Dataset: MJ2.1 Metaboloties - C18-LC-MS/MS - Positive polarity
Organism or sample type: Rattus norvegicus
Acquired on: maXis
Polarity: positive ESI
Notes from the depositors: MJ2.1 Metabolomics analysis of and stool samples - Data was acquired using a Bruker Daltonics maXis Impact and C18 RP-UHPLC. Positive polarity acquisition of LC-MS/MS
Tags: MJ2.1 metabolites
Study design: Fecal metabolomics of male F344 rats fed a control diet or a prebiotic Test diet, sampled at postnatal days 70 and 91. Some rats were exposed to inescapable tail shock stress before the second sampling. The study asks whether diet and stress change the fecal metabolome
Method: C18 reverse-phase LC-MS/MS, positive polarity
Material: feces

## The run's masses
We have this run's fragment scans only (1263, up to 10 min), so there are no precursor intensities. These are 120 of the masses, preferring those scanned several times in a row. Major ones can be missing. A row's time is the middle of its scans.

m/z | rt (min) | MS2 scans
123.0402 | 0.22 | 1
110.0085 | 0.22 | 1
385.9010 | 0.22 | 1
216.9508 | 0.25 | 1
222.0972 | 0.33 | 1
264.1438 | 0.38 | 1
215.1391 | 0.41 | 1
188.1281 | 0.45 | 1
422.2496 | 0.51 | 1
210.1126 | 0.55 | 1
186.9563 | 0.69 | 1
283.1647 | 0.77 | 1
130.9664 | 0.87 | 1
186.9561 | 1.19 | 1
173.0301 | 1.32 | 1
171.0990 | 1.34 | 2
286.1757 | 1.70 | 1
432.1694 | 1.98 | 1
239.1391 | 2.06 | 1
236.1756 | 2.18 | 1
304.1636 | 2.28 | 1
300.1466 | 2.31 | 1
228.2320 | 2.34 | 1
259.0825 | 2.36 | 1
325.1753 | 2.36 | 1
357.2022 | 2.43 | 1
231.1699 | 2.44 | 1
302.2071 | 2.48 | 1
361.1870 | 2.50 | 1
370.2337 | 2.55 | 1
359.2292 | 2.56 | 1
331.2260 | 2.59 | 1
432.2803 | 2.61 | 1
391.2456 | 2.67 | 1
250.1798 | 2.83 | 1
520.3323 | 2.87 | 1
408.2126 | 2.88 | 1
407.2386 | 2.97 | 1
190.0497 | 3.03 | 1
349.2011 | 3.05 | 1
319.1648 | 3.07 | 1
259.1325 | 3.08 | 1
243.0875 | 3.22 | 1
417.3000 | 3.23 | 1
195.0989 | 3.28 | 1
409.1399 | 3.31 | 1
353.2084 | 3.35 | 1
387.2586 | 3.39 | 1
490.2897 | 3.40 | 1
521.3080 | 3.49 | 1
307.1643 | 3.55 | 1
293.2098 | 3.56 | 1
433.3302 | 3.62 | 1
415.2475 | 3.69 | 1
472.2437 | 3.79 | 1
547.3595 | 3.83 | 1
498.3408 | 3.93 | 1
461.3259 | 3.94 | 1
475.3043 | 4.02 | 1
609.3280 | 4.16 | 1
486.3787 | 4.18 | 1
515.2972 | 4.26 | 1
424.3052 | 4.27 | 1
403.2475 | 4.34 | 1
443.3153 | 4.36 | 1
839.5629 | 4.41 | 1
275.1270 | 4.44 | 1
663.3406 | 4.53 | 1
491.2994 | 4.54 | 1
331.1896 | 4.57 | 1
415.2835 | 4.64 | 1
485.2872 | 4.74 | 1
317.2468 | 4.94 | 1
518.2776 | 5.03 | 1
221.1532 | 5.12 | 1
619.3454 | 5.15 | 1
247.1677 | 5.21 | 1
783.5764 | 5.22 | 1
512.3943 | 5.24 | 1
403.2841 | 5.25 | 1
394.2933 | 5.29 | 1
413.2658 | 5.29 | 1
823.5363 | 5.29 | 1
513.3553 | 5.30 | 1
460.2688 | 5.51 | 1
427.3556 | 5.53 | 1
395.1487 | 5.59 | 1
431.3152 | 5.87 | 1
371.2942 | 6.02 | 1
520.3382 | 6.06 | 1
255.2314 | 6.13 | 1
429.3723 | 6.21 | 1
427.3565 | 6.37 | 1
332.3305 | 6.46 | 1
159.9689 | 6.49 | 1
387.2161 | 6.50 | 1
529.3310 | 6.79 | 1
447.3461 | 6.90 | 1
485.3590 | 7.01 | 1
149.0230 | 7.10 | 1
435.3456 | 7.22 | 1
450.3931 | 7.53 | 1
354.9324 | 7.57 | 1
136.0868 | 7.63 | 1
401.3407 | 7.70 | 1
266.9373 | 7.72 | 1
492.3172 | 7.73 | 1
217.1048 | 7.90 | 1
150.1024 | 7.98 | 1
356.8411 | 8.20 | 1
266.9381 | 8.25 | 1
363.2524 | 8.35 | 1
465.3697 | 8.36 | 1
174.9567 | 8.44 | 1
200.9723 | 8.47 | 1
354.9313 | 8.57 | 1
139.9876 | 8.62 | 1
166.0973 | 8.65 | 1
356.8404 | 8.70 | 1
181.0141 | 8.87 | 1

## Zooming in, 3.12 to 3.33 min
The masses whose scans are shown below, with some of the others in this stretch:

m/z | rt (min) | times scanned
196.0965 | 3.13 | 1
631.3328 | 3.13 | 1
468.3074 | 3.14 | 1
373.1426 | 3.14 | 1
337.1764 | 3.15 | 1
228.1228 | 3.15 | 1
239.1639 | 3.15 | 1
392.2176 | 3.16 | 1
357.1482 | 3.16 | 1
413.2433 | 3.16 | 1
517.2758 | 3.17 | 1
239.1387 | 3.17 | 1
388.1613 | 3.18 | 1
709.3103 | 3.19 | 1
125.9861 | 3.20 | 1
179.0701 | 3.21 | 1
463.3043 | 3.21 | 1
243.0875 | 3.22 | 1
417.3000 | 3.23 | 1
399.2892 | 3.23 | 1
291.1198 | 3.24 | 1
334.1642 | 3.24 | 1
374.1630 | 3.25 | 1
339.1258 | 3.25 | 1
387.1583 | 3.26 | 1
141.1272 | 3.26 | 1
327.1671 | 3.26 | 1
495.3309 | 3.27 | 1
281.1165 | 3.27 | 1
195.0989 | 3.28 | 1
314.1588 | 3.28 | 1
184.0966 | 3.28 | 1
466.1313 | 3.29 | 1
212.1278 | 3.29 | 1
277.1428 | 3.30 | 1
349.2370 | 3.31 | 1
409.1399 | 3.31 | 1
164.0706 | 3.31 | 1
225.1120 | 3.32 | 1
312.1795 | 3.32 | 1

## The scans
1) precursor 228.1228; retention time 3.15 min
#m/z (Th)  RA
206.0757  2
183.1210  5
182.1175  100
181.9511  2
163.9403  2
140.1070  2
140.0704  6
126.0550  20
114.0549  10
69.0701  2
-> Ion C11H18NO4+, likely [M+H]+ of C11H17NO4; structure open. Confidence 0.99. Likely class: Carboxylic acids and derivatives.
Chance of each structure for C11H17NO4 [M+H]+: 2-(2,6-dioxopiperidin-1-yl)-4-methylpentanoic acid, CC(C)CC(C(=O)O)N1C(=O)CCCC1=O (0.15); 2-(2,6-dioxopiperidin-1-yl)-3-methylpentanoic acid, CCC(C)C(C(=O)O)N1C(=O)CCCC1=O (0.14); 2-(2,6-dioxopiperidin-1-yl)hexanoic acid, CCCCC(C(=O)O)N1C(=O)CCCC1=O (0.08); none of these (0.63)
Peaks: m/z 182.1175 C10H16NO2+ (loss of CH2O2); m/z 140.0704 C7H10NO2+ (loss of C4H8O2); m/z 126.0550 C6H8NO2+; m/z 114.0549 C5H8NO2+

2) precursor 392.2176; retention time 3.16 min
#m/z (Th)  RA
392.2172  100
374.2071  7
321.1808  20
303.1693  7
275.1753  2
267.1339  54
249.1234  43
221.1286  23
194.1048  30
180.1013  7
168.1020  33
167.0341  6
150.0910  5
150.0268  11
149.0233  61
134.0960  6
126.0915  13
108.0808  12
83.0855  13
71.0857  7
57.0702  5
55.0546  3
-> Tentative composition C20H30N3O5+. Confidence 0.54.
Peaks: m/z 392.2172 C20H30N3O5+ (precursor); m/z 374.2071 C20H28N3O4+ (loss of H2O); m/z 321.1808 C17H25N2O4+ (loss of C3H5NO); m/z 303.1693 C17H23N2O3+ (loss of C3H7NO2); m/z 275.1753 C16H23N2O2+; m/z 267.1339 C13H19N2O4+; m/z 249.1234 C13H17N2O3+; m/z 221.1286 C12H17N2O2+; m/z 194.1048 C10H14N2O2+•; m/z 180.1013 C10H14NO2+; m/z 168.1020 C9H14NO2+; m/z 167.0341 C8H7O4+; m/z 150.0910 C9H12NO+; m/z 149.0233 C8H5O3+; m/z 134.0960 C9H12N+; m/z 126.0915 C7H12NO+; m/z 108.0808 C7H10N+; m/z 83.0855 C6H11+; m/z 71.0857 C5H11+; m/z 57.0702 C4H9+; m/z 55.0546 C4H7+

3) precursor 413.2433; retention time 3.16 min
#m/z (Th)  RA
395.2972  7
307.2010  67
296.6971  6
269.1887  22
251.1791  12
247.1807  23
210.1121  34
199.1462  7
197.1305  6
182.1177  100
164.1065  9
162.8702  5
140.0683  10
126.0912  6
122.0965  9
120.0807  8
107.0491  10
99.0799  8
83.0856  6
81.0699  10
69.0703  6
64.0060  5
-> Ion formula C24H33N2O4+; adduct and structure open. Confidence 0.92.
Peaks: m/z 307.2010 C17H27N2O3+; m/z 251.1791 C19H23+; m/z 247.1807 C15H23N2O+; m/z 210.1121 C11H16NO3+; m/z 182.1177 C10H16NO2+; m/z 164.1065 C10H14NO+; m/z 126.0912 C7H12NO+; m/z 122.0965 C8H12N+; m/z 120.0807 C8H10N+; m/z 107.0491 C7H7O+; m/z 99.0799 C6H11O+; m/z 83.0856 C6H11+; m/z 81.0699 C6H9+; m/z 69.0703 C5H9+

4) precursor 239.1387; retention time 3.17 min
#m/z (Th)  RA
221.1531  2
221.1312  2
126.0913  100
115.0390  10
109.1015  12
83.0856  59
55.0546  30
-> Tentative composition C12H19N2O3+. Confidence 0.82.
Peaks: m/z 126.0913 C7H12NO+; m/z 115.0390 C5H7O3+; m/z 109.1015 C8H13+; m/z 83.0856 C6H11+; m/z 55.0546 C4H7+

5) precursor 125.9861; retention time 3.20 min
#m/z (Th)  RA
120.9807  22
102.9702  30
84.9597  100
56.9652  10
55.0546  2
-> Reads as calcium adduct ion (CaC3H4NO2+). Confidence 0.65.

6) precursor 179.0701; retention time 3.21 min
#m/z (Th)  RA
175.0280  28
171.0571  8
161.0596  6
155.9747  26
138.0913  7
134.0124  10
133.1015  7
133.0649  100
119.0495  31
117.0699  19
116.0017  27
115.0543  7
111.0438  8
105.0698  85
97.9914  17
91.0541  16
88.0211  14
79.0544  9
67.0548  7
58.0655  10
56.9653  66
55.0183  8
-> Ion C10H11O3+, likely [M+H]+ of C10H10O3; structure open. Confidence 0.82.
Peaks: m/z 161.0596 C10H9O2+ (loss of H2O); m/z 133.0649 C9H9O+ (loss of CH2O2); m/z 119.0495 C8H7O+ (loss of C2H4O2); m/z 117.0699 C9H9+ (loss of CH2O3); m/z 115.0543 C9H7+ (loss of CH2O2 + H2O); m/z 111.0438 C6H7O2+ (loss of C4H4O); m/z 105.0698 C8H9+ (loss of C2H2O3); m/z 91.0541 C7H7+ (loss of C3H4O3); m/z 79.0544 C6H7+; m/z 67.0548 C5H7+; m/z 55.0183 C3H3O+

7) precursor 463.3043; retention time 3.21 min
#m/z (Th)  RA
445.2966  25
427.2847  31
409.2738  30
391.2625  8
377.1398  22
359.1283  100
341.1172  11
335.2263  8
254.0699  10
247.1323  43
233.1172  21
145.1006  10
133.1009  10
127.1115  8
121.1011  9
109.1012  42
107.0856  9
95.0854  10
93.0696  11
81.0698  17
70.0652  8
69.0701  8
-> Tentative composition C27H43O6+. Confidence 0.69.
Chance of each structure for C27H42O6 [M+H]+: shidasterone, CC1(C)CCC(C(C)(O)C2CCC3(O)C4=CC(=O)C5CC(O)C(O)CC5(C)C4CCC23C)O1 (0.11); CC(C)(O)CCC(O)C(C)(O)C1CCC2C3=CC(=O)C4CC(O)C(O)CC4(C)C3=CCC21C (0.06); 3-dehydroecdysone, CC(C(O)CCC(C)(C)O)C1CCC2(O)C3=CC(=O)C4CC(=O)C(O)CC4(C)C3CCC12C (0.05); C=C(C)CCC(O)C(C)(O)C1CCC2(O)C3=CC(=O)C4CC(O)C(O)CC4(C)C3CCC12C (0.04); none of these (0.74)
Peaks: m/z 445.2966 C27H41O5+ (loss of H2O); m/z 427.2847 C27H39O4+ (loss of 2 H2O); m/z 409.2738 C27H37O3+ (loss of 3 H2O); m/z 391.2625 C27H35O2+; m/z 247.1323 C15H19O3+; m/z 233.1172 C14H17O3+; m/z 145.1006 C11H13+; m/z 133.1009 C10H13+; m/z 127.1115 C8H15O+; m/z 121.1011 C9H13+; m/z 109.1012 C8H13+; m/z 107.0856 C8H11+; m/z 95.0854 C7H11+; m/z 93.0696 C7H9+; m/z 81.0698 C6H9+; m/z 69.0701 C5H9+

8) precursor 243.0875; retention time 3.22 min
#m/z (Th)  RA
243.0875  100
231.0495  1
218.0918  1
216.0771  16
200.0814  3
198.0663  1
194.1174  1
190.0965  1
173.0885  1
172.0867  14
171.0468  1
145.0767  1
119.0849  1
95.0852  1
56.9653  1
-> [M+H]+ of lumichrome (C12H10N4O2); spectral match. Cc1cc2nc3nc(O)nc(O)c3nc2cc1C.
Peaks: m/z 243.0875 C12H11N4O2+ (precursor); m/z 216.0771 C11H10N3O2+ (loss of HCN); m/z 200.0814 C11H10N3O+ (loss of HNCO); m/z 198.0663 C11H8N3O+ (loss of CH3NO); m/z 172.0867 C10H10N3+ (loss of C2HNO2)

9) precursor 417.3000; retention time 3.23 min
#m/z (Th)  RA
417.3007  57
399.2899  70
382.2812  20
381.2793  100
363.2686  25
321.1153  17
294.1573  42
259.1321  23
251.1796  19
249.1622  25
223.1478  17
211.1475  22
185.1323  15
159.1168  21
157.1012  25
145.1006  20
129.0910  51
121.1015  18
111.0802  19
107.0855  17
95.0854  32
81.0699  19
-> Ion formula C26H41O4+; adduct and structure open. Confidence 1.00. Likely class: Steroids and steroid derivatives.
Peaks: m/z 417.3007 C26H41O4+ (precursor); m/z 399.2899 C26H39O3+ (loss of H2O); m/z 381.2793 C26H37O2+ (loss of 2 H2O); m/z 363.2686 C26H35O+ (loss of 3 H2O); m/z 259.1321 C16H19O3+; m/z 223.1478 C17H19+; m/z 211.1475 C16H19+; m/z 185.1323 C14H17+; m/z 159.1168 C12H15+; m/z 157.1012 C12H13+; m/z 145.1006 C11H13+; m/z 129.0910 C7H13O2+; m/z 121.1015 C9H13+; m/z 111.0802 C7H11O+; m/z 107.0855 C8H11+; m/z 95.0854 C7H11+; m/z 81.0699 C6H9+

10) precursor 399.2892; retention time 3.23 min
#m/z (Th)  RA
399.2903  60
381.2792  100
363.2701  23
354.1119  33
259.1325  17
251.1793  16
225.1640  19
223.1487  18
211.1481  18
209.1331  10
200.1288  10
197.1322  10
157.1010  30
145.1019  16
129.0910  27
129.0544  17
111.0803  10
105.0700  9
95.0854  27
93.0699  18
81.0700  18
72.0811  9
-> Ion formula C26H39O3+; adduct and structure open. Confidence 0.99. Likely class: Steroids and steroid derivatives.
Peaks: m/z 399.2903 C26H39O3+ (precursor); m/z 381.2792 C26H37O2+ (loss of H2O); m/z 259.1325 C16H19O3+; m/z 251.1793 C19H23+; m/z 225.1640 C17H21+; m/z 223.1487 C17H19+; m/z 211.1481 C16H19+; m/z 209.1331 C16H17+; m/z 197.1322 C15H17+; m/z 157.1010 C12H13+; m/z 145.1019 C11H13+; m/z 129.0910 C7H13O2+; m/z 129.0544 C6H9O3+; m/z 111.0803 C7H11O+; m/z 105.0700 C8H9+; m/z 95.0854 C7H11+; m/z 93.0699 C7H9+; m/z 81.0700 C6H9+

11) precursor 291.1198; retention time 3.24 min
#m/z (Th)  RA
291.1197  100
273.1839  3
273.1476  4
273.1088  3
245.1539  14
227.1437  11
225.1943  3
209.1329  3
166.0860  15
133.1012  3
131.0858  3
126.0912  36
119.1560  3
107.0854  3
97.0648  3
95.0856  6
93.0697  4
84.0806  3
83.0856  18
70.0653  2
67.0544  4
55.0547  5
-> Tentative composition C14H20NaO5+. A better scan would help confirm this.

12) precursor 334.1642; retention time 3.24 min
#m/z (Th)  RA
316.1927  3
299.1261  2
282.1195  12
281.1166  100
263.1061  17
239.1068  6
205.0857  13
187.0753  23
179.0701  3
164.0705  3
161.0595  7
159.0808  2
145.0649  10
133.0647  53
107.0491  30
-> Ion C18H24NO5+, likely [M+NH4]+ of C18H20O5; structure open. Confidence 0.99.
Peaks: m/z 281.1166 C18H17O3+ (loss of 2 H2O + NH3); m/z 263.1061 C18H15O2+; m/z 239.1068 C16H15O2+; m/z 205.0857 C12H13O3+; m/z 187.0753 C12H11O2+; m/z 161.0595 C10H9O2+; m/z 145.0649 C10H9O+; m/z 133.0647 C9H9O+; m/z 107.0491 C7H7O+

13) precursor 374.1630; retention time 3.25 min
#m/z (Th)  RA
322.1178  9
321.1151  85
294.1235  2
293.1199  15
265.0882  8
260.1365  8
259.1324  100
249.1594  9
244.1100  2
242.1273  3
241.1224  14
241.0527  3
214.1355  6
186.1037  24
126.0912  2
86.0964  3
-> Ion C17H28NO6S+, likely [M+NH4]+ of C17H24O6S; structure open. Confidence 0.95.
Peaks: m/z 321.1151 C17H21O4S+ (loss of 2 H2O + NH3); m/z 293.1199 C16H21O3S+; m/z 265.0882 C14H17O3S+; m/z 259.1324 C16H19O3+; m/z 241.1224 C16H17O2+; m/z 186.1037 C13H14O+•

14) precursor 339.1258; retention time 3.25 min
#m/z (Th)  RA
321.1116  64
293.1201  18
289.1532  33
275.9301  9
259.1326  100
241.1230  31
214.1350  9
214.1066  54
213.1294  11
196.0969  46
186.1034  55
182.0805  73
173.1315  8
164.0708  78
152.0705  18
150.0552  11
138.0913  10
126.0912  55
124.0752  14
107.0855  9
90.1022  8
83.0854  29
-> Mass differences fit CH2O2 to 293.1201. Small ions: 152.0705 C8H10NO2+, 138.0913 C8H12NO+, 126.0912 C7H12NO+, 107.0855 C8H11+, 90.1022 C3H12N3+, 83.0854 C6H11+. Formula: undetermined. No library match.

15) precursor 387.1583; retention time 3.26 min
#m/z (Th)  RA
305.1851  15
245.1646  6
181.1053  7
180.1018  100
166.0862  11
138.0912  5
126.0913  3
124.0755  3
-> Formula candidates: C17H27N2O6S+ 0.64. The first would be C17H26N2O6S as [M+H]+. Assuming C17H27N2O6S+: peaks explained: 305.1851 C17H25N2O3+, 245.1646 C15H21N2O+, 180.1018 C10H14NO2+, 166.0862 C9H12NO2+, 138.0912 C8H12NO+. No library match.

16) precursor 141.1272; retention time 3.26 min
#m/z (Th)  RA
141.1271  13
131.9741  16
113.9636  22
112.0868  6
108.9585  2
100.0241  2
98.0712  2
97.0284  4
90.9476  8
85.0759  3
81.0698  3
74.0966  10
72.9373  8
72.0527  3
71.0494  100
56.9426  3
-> Ion C9H17O+, likely [M+H]+ of C9H16O; structure open. Confidence 0.98. Likely class: Organooxygen compounds.
Chance of each structure for C9H16O [M+H]+: 3-nonen-2-one, CCCCCC=CC(C)=O (0.47); nona-1,3-dien-1-ol, CCCCCC=CC=CO (0.09); 6-methylocta-1,3-dien-1-ol, CCC(C)CC=CC=CO (0.07); 6-methyloct-3-en-2-one, CCC(C)CC=CC(C)=O (0.03); none of these (0.34)
Peaks: m/z 141.1271 C9H17O+ (precursor); m/z 71.0494 C4H7O+ (loss of C5H10)

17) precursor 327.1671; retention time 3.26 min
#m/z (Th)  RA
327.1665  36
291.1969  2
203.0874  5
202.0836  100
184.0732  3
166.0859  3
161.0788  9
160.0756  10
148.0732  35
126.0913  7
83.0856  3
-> Tentative composition C17H24N2NaO3+. Confidence 0.69.
Peaks: m/z 327.1665 C17H24N2NaO3+ (precursor); m/z 202.0836 C10H13NNaO2+; m/z 160.0756 C10H10NO+; m/z 148.0732 C7H11NNaO+; m/z 126.0913 C7H12NO+

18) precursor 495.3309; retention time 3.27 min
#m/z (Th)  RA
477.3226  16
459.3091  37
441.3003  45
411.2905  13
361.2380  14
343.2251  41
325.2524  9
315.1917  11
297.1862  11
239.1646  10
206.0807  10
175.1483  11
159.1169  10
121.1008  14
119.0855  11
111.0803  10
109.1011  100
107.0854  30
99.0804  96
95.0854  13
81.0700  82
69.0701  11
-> Ion formula C28H47O7+; adduct and structure open. Confidence 0.98.
Peaks: m/z 477.3226 C28H45O6+ (loss of H2O); m/z 459.3091 C28H43O5+ (loss of 2 H2O); m/z 441.3003 C28H41O4+ (loss of 3 H2O); m/z 411.2905 C27H39O3+; m/z 361.2380 C22H33O4+; m/z 239.1646 C14H23O3+; m/z 175.1483 C13H19+; m/z 159.1169 C12H15+; m/z 121.1008 C9H13+; m/z 119.0855 C9H11+; m/z 111.0803 C7H11O+; m/z 109.1011 C8H13+; m/z 107.0854 C8H11+; m/z 99.0804 C6H11O+; m/z 95.0854 C7H11+; m/z 81.0700 C6H9+; m/z 69.0701 C5H9+

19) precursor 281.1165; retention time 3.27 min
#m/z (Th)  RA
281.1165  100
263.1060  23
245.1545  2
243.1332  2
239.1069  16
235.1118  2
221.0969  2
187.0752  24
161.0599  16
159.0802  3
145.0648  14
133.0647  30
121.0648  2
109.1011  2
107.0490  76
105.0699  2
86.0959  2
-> Comes out with scan 12, and the two masses fit one molecule, C18H20O5, as [M+NH4]+ there and [M+H-2H2O]+ here. So this ion is probably C18H17O3+.
Peaks: m/z 281.1165 C18H17O3+ (precursor); m/z 263.1060 C18H15O2+ (loss of H2O); m/z 239.1069 C16H15O2+ (loss of C2H2O); m/z 187.0752 C12H11O2+ (loss of C6H6O); m/z 161.0599 C10H9O2+; m/z 159.0802 C11H11O+; m/z 145.0648 C10H9O+; m/z 133.0647 C9H9O+; m/z 107.0490 C7H7O+

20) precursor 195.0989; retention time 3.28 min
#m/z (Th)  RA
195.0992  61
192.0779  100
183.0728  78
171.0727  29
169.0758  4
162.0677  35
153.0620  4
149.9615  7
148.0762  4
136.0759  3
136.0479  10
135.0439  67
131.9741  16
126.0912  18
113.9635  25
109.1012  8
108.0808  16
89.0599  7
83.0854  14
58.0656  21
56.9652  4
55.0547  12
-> Small ions: 126.0912 C7H12NO+, 109.1012 C8H13+, 89.0599 C4H9O2+, 83.0854 C6H11+, 58.0656 C3H8N+, 55.0547 C4H7+. Formula: undetermined. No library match.

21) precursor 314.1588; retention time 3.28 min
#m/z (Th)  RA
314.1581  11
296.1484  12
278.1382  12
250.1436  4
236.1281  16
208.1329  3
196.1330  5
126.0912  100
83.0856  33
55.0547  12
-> Ion formula C15H24NO6+; adduct and structure open. Confidence 0.97. Likely class: Carboxylic acids and derivatives.
Peaks: m/z 314.1581 C15H24NO6+ (precursor); m/z 296.1484 C15H22NO5+ (loss of H2O); m/z 278.1382 C15H20NO4+ (loss of 2 H2O); m/z 250.1436 C14H20NO3+ (loss of CH2O2 + H2O); m/z 236.1281 C13H18NO3+ (loss of C2H6O3); m/z 196.1330 C11H18NO2+; m/z 126.0912 C7H12NO+; m/z 83.0856 C6H11+; m/z 55.0547 C4H7+

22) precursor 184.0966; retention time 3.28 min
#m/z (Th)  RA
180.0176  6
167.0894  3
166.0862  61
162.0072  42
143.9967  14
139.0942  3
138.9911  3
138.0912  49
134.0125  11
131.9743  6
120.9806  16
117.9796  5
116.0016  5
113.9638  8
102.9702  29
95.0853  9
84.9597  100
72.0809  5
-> Tentative composition C9H14NO3+. This spectrum alone may not be enough to confirm it. Much of the strong signal is not assigned to this ion.

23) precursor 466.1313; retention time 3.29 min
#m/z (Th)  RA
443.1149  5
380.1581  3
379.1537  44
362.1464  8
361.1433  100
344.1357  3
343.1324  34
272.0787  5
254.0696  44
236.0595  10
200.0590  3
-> Formula candidates: C17H28N3O8S2+ 0.12. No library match.

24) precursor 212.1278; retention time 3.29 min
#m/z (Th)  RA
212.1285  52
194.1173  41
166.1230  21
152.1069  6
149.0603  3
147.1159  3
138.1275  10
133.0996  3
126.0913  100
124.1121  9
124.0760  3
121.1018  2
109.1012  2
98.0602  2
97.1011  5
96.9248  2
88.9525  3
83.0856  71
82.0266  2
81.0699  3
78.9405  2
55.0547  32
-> Ion formula C11H18NO3+; adduct and structure open. Confidence 1.00.
Peaks: m/z 212.1285 C11H18NO3+ (precursor); m/z 194.1173 C11H16NO2+ (loss of H2O); m/z 166.1230 C10H16NO+ (loss of CH2O2); m/z 152.1069 C9H14NO+ (loss of C2H4O2); m/z 138.1275 C9H16N+ (loss of C2H2O3); m/z 126.0913 C7H12NO+ (loss of C4H6O2); m/z 124.1121 C8H14N+ (loss of C3H4O3); m/z 97.1011 C7H13+; m/z 83.0856 C6H11+; m/z 55.0547 C4H7+

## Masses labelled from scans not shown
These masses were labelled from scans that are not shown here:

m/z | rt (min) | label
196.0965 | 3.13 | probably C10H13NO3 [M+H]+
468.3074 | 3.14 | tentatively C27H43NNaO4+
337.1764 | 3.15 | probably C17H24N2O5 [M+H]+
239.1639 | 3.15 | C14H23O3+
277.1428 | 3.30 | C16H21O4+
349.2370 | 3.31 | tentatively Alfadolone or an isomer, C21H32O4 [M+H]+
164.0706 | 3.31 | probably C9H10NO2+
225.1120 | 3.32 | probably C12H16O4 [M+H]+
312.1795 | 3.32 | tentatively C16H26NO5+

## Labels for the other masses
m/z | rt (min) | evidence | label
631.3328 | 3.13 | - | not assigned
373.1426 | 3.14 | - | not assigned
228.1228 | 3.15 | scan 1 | probably C11H17NO4 [M+H]+
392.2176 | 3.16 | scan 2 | tentatively C20H30N3O5+
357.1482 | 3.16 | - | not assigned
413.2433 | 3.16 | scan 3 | C24H33N2O4+
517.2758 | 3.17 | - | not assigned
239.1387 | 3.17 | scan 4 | tentatively C12H19N2O3+
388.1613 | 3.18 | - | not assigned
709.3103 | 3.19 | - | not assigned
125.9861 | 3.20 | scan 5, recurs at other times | probably a calcium adduct ion (perhaps background, or a peak's tail)
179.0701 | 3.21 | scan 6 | probably C10H10O3 [M+H]+
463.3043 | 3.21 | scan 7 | tentatively C27H43O6+
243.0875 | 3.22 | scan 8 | putatively lumichrome, C12H10N4O2 [M+H]+
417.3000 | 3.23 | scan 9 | C26H41O4+
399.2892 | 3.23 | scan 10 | C26H39O3+
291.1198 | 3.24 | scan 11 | tentatively C14H20NaO5+
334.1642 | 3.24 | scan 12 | probably C18H20O5 [M+NH4]+
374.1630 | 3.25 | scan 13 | probably C17H24O6S [M+NH4]+
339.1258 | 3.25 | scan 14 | not assigned
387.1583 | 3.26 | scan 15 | not assigned
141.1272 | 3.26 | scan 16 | probably C9H16O [M+H]+
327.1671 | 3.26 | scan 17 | tentatively C17H24N2NaO3+
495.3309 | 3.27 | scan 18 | C28H47O7+
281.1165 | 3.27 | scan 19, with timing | probably [M+H-2H2O]+ of the molecule that gives 334.1642 (C18H20O5)
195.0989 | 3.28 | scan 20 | not assigned
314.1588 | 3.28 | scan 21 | C15H24NO6+
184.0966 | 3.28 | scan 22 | tentatively C9H14NO3+ (the spectrum may be mixed)
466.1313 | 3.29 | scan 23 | not assigned
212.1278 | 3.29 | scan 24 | C11H18NO3+
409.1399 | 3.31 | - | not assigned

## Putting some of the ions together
- At 3.24 min, 2 masses probably come from one molecule, C18H20O5: 334.1642 [M+NH4]+ and 281.1165 [M+H-2H2O]+.